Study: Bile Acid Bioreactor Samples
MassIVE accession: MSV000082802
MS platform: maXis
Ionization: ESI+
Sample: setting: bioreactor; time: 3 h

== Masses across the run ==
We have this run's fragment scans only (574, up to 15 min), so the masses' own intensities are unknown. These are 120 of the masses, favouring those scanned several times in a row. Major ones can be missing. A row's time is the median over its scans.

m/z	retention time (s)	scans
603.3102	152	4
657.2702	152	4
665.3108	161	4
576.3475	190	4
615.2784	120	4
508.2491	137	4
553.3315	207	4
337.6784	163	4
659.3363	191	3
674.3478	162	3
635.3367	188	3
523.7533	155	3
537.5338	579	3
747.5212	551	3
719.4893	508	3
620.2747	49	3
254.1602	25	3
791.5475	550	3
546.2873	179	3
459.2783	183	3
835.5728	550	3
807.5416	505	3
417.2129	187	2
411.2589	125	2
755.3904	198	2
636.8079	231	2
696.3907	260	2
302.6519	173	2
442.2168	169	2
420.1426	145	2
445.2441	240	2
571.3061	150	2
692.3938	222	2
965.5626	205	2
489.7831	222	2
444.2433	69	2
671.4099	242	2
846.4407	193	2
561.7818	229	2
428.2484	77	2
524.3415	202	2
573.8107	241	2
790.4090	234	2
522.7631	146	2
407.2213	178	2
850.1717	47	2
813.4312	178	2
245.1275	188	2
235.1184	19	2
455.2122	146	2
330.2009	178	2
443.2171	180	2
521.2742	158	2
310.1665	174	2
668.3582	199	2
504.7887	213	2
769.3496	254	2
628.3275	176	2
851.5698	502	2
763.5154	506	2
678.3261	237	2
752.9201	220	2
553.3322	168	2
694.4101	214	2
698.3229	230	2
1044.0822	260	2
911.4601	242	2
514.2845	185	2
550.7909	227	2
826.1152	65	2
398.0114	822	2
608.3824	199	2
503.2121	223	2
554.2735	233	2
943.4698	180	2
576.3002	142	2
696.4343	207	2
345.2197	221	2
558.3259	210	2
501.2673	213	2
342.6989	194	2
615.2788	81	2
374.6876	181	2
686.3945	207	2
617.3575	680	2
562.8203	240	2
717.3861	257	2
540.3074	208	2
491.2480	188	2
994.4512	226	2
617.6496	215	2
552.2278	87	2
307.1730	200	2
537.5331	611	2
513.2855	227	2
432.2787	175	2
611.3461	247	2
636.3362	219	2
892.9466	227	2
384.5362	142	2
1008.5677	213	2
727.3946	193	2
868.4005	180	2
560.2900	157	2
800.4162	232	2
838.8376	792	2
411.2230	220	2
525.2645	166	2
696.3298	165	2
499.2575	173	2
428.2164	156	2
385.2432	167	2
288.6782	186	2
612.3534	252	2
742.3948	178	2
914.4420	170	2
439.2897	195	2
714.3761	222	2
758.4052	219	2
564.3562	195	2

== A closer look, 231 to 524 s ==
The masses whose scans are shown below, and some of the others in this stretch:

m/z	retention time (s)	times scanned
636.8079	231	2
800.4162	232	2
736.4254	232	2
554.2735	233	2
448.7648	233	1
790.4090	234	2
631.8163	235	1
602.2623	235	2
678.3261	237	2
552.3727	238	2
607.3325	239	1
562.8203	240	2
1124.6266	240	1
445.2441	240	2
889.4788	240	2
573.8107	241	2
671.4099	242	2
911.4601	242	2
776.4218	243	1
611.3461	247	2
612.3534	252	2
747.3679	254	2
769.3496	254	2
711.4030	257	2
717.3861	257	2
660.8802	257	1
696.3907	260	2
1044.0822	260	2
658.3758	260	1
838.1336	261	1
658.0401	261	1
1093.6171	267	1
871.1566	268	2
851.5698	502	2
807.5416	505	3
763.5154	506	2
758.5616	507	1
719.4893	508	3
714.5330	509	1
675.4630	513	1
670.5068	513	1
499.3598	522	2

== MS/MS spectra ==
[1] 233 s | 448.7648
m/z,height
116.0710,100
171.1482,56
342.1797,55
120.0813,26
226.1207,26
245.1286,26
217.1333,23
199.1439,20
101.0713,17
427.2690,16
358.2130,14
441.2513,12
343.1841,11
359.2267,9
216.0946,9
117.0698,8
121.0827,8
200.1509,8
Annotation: Fragments with one fitting formula: 116.0710 C5H10NO2+, 101.0713 C4H9N2O+. Formula: undetermined. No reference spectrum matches.

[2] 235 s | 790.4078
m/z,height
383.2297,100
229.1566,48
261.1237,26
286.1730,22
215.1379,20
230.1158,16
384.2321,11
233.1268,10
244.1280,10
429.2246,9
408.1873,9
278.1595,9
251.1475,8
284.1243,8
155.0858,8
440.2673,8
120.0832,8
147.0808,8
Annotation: Fragments: 261.1237 C14H17N2O3+, 215.1379 C10H19N2O3+, 155.0858 C12H11+, 147.0808 C10H11O+. Tentatively CCC(C)C(NC(=O)C1CCCN1C(=O)CNC(=O)C1CCCN1C(=O)C(Cc1ccccc1)NC(=O)C1CCCN1C(=O)C(N)Cc1ccc(O)cc1)C(=O)O or a related isomer (C41H55N7O9, [M+H]+).

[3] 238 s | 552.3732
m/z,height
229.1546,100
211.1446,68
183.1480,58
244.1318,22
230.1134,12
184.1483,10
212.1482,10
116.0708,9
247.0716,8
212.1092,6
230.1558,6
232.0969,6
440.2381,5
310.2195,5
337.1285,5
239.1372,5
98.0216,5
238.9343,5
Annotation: Assigned product ions: 229.1546 C11H21N2O3+, 211.1446 C11H19N2O2+. Likely formula C28H49N5O6 ([M+H]+, ion C28H50N5O6+).
Possible structures for C28H49N5O6 [M+H]+ (probability):
- CCC(C)C(N)C(=O)N1CCCC1C(=O)NC(C(=O)N1CCCC1C(=O)NC(C(=O)O)C(C)CC)C(C)CC (in silico), p=0.16
- CC(C)CC(N)C(=O)N1CCCC1C(=O)NC(CC(C)C)C(=O)N1CCCC1C(=O)NC(CC(C)C)C(=O)O, p=0.05
- none of these, p=0.79

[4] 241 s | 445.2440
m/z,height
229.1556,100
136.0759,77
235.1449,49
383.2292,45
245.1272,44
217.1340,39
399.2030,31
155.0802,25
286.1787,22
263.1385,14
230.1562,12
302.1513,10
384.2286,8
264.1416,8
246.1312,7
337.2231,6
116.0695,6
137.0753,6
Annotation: Mass differences fit C2H6O to 399.2030. Fragments with one fitting formula: 116.0695 C5H10NO2+. Formula: undetermined. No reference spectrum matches.

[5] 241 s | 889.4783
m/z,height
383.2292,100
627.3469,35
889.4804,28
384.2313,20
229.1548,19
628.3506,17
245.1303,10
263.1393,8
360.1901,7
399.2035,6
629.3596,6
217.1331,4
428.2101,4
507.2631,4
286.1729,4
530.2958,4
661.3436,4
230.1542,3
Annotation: Fragments: 229.1548 C11H21N2O3+, 217.1331 C13H17N2O+. Tentatively CCC(C)C(NC(=O)C1CCCN1C(=O)CNC(=O)C1CCCN1C(=O)C(Cc1ccccc1)NC(=O)C1CCCN1C(=O)C(Cc1ccc(O)cc1)NC(=O)C(N)C(C)C)C(=O)O or a related isomer (C46H64N8O10, [M+H]+). Likely class: Carboxylic acids and derivatives.
Possible structures for C46H64N8O10 [M+H]+ (probability):
- CCC(C)C(NC(=O)C1CCCN1C(=O)CNC(=O)C1CCCN1C(=O)C(Cc1ccccc1)NC(=O)C1CCCN1C(=O)C(Cc1ccc(O)cc1)NC(=O)C(N)C(C)C)C(=O)O, p=0.38
- none of these, p=0.62

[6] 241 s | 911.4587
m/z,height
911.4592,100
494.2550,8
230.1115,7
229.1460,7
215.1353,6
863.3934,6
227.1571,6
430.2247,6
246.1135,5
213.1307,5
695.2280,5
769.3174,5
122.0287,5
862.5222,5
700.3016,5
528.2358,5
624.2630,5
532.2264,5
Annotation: Elutes with scan 5, and together they fit one molecule, C46H64N8O10, as [M+H]+ there and [M+Na]+ here. Tentatively CCC(C)C(NC(=O)C1CCCN1C(=O)CNC(=O)C1CCCN1C(=O)C(Cc1ccccc1)NC(=O)C1CCCN1C(=O)C(Cc1ccc(O)cc1)NC(=O)C(N)C(C)C)C(=O)O or a related isomer (C46H64N8O10, [M+Na]+). This ion alone may not settle the call.

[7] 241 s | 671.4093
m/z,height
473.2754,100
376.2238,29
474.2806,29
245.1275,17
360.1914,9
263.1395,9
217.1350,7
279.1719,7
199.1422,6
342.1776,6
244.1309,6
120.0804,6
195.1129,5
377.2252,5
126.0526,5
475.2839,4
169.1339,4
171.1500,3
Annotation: Tentatively CC(C)CC(NC(=O)C(Cc1ccccc1)NC(=O)C1CCCN1C(=O)C1CCCN1C(=O)C(NC(=O)C(N)C(C)C)C(C)C)C(=O)O or a related isomer (C35H54N6O7, [M+H]+).

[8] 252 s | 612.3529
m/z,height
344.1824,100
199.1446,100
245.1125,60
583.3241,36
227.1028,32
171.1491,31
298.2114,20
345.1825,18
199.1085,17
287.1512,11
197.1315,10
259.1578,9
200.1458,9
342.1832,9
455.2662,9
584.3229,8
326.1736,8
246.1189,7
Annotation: Formula: undetermined. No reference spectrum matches.

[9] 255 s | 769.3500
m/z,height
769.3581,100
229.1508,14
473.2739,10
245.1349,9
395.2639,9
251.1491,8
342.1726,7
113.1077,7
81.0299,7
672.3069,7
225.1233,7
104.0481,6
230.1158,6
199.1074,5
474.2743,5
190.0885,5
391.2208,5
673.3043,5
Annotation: Likely formula C39H50N6O9 ([M+Na]+, ion C39H50N6NaO9+). This ion alone may not settle the call.

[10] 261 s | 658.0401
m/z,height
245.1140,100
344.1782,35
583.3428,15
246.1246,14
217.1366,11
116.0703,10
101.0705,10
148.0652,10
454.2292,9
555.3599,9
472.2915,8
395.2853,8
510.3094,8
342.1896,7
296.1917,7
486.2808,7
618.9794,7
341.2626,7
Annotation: Fragments with one fitting formula: 116.0703 C5H10NO2+, 101.0705 C4H9N2O+. Formula: undetermined. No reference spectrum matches.

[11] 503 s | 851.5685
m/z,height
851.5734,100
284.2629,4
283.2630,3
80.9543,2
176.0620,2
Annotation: Tentative composition C42H84NaO15+. This ion alone may not settle the call.

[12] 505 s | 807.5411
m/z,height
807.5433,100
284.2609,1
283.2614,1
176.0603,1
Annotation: The ion is C40H80NaO14+. Likely class: Fatty Acyls. This ion alone may not settle the call.

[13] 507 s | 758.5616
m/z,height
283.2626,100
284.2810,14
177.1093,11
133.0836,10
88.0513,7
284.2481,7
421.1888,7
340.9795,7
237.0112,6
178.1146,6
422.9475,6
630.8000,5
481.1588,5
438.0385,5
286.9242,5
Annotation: Tentatively CCCCCCCCCCCCCCCC(=O)OCCOCCOCCOCCOCCOCCOCCOCCOCCOCCOCCO or a related isomer (C38H76O13, [M+NH4]+). A better scan would help confirm this.

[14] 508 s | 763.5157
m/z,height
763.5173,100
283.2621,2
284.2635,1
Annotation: Appears at about the same time as scan 13, and the two masses fit one molecule, C38H76O13, as [M+NH4]+ there and [M+Na]+ here. Likely CCCCCCCCCCCCCCCC(=O)OCCOCCOCCOCCOCCOCCOCCOCCOCCOCCOCCO or a close isomer (C38H76O13, [M+Na]+).

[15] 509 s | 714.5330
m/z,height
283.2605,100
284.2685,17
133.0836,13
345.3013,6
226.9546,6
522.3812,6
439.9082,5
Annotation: Assigned ions: 345.3013 C20H41O4+, 283.2605 C18H35O2+. Likely CCCCCCCCCCCCCCCC(=O)OCCOCCOCCOCCOCCOCCOCCOCCOCCOCCO or a close isomer (C36H72O12, [M+NH4]+). Likely class: Fatty Acyls.

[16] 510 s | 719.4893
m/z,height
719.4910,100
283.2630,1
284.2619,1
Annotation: Comes out with scan 15, and the two masses fit one molecule, C36H72O12, as [M+NH4]+ there and [M+Na]+ here. The ion is then C36H72NaO12+.
Possible structures for C36H72O12 [M+Na]+ (probability):
- CCCCCCCCCCCCCCCC(=O)OCCOCCOCCOCCOCCOCCOCCOCCOCCOCCO, p=0.38
- none of these, p=0.62

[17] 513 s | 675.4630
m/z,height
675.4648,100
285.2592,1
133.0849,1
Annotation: Tentatively CCCCCCCCCCCCCCCC(=O)OCCOCCOCCOCCOCCOCCOCCOCCOCCO or a related isomer (C34H68O11, [M+Na]+). This ion alone may not settle the call.

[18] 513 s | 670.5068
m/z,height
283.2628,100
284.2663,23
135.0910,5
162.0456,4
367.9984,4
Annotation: Comes out with scan 17, and together they fit one molecule, C34H68O11, as [M+Na]+ there and [M+NH4]+ here. Tentatively CCCCCCCCCCCCCCCC(=O)OCCOCCOCCOCCOCCOCCOCCOCCOCCO or a related isomer (C34H68O11, [M+NH4]+). A better scan would help confirm this.

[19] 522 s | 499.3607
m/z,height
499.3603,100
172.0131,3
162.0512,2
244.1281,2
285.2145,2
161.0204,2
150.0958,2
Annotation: The ion is C26H52NaO7+. Likely class: Fatty Acyls. This ion alone may not settle the call.

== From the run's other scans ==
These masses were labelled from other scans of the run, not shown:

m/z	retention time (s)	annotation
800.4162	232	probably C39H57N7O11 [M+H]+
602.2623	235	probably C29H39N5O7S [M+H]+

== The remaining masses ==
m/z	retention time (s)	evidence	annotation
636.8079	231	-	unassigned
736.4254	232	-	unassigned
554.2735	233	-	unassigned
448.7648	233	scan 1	unassigned
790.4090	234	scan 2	tentatively CCC(C)C(NC(=O)C1CCCN1C(=O)CNC(=O)C1CCCN1C(=O)C(Cc1ccccc1)NC(=O)C1CCCN1C(=O)C(N)Cc1ccc(O)cc1)C(=O)O or an isomer, C41H55N7O9 [M+H]+
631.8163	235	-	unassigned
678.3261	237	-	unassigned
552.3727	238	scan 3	probably C28H49N5O6 [M+H]+
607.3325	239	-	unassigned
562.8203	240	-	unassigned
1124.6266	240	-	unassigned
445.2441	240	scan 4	unassigned
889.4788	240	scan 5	tentatively CCC(C)C(NC(=O)C1CCCN1C(=O)CNC(=O)C1CCCN1C(=O)C(Cc1ccccc1)NC(=O)C1CCCN1C(=O)C(Cc1ccc(O)cc1)NC(=O)C(N)C(C)C)C(=O)O or an isomer, C46H64N8O10 [M+H]+
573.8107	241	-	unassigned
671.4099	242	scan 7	tentatively CC(C)CC(NC(=O)C(Cc1ccccc1)NC(=O)C1CCCN1C(=O)C1CCCN1C(=O)C(NC(=O)C(N)C(C)C)C(C)C)C(=O)O or an isomer, C35H54N6O7 [M+H]+
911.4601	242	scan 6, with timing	probably [M+Na]+ of the molecule that gives 889.4788 (C46H64N8O10)
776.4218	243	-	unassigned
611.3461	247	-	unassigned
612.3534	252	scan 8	unassigned
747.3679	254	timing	probably [M+H]+ of the molecule that gives 769.3496 (C39H50N6O9)
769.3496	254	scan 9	probably C39H50N6O9 [M+Na]+
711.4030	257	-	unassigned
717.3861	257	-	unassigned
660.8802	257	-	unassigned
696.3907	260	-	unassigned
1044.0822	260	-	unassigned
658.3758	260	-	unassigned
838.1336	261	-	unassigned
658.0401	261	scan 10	unassigned
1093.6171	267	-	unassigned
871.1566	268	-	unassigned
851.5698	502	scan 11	tentatively C42H84NaO15+, in a PEG-type series, so probably a contaminant
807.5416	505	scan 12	probably C40H80NaO14+, in a PEG-type series, so probably a contaminant
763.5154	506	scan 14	likely CCCCCCCCCCCCCCCC(=O)OCCOCCOCCOCCOCCOCCOCCOCCOCCOCCOCCO or an isomer, C38H76O13 [M+Na]+, usually a lab contaminant
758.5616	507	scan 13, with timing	probably [M+NH4]+ of the molecule that gives 763.5154 (C38H76O13), usually a lab contaminant
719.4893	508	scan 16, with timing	probably [M+Na]+ of the molecule that gives 714.5330 (C36H72O12), usually a lab contaminant
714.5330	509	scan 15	likely CCCCCCCCCCCCCCCC(=O)OCCOCCOCCOCCOCCOCCOCCOCCOCCOCCO or an isomer, C36H72O12 [M+NH4]+, usually a lab contaminant
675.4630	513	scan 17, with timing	probably [M+Na]+ of the molecule that gives 670.5068 (C34H68O11), usually a lab contaminant
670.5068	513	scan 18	tentatively CCCCCCCCCCCCCCCC(=O)OCCOCCOCCOCCOCCOCCOCCOCCOCCO or an isomer, C34H68O11 [M+NH4]+, usually a lab contaminant
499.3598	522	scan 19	probably C26H52NaO7+

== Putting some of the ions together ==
- At 240 s, 2 masses probably come from one molecule, tentatively CCC(C)C(NC(=O)C1CCCN1C(=O)CNC(=O)C1CCCN1C(=O)C(Cc1ccccc1)NC(=O)C1CCCN1C(=O)C(Cc1ccc(O)cc1)NC(=O)C(N)C(C)C)C(=O)O or an isomer (C46H64N8O10): 889.4788 [M+H]+ and 911.4601 [M+Na]+.
- At 254 s, 2 masses probably come from one molecule, C39H50N6O9: 769.3496 [M+Na]+ and 747.3679 [M+H]+.
- At 506 s, 2 masses probably come from one molecule, likely CCCCCCCCCCCCCCCC(=O)OCCOCCOCCOCCOCCOCCOCCOCCOCCOCCOCCO or an isomer (C38H76O13), usually a lab contaminant: 763.5154 [M+Na]+ and 758.5616 [M+NH4]+.
- At 509 s, 2 masses probably come from one molecule, likely CCCCCCCCCCCCCCCC(=O)OCCOCCOCCOCCOCCOCCOCCOCCOCCOCCO or an isomer (C36H72O12), usually a lab contaminant: 714.5330 [M+NH4]+ and 719.4893 [M+Na]+.
- At 513 s, 2 masses probably come from one molecule, tentatively CCCCCCCCCCCCCCCC(=O)OCCOCCOCCOCCOCCOCCOCCOCCOCCO or an isomer (C34H68O11), usually a lab contaminant: 670.5068 [M+NH4]+ and 675.4630 [M+Na]+.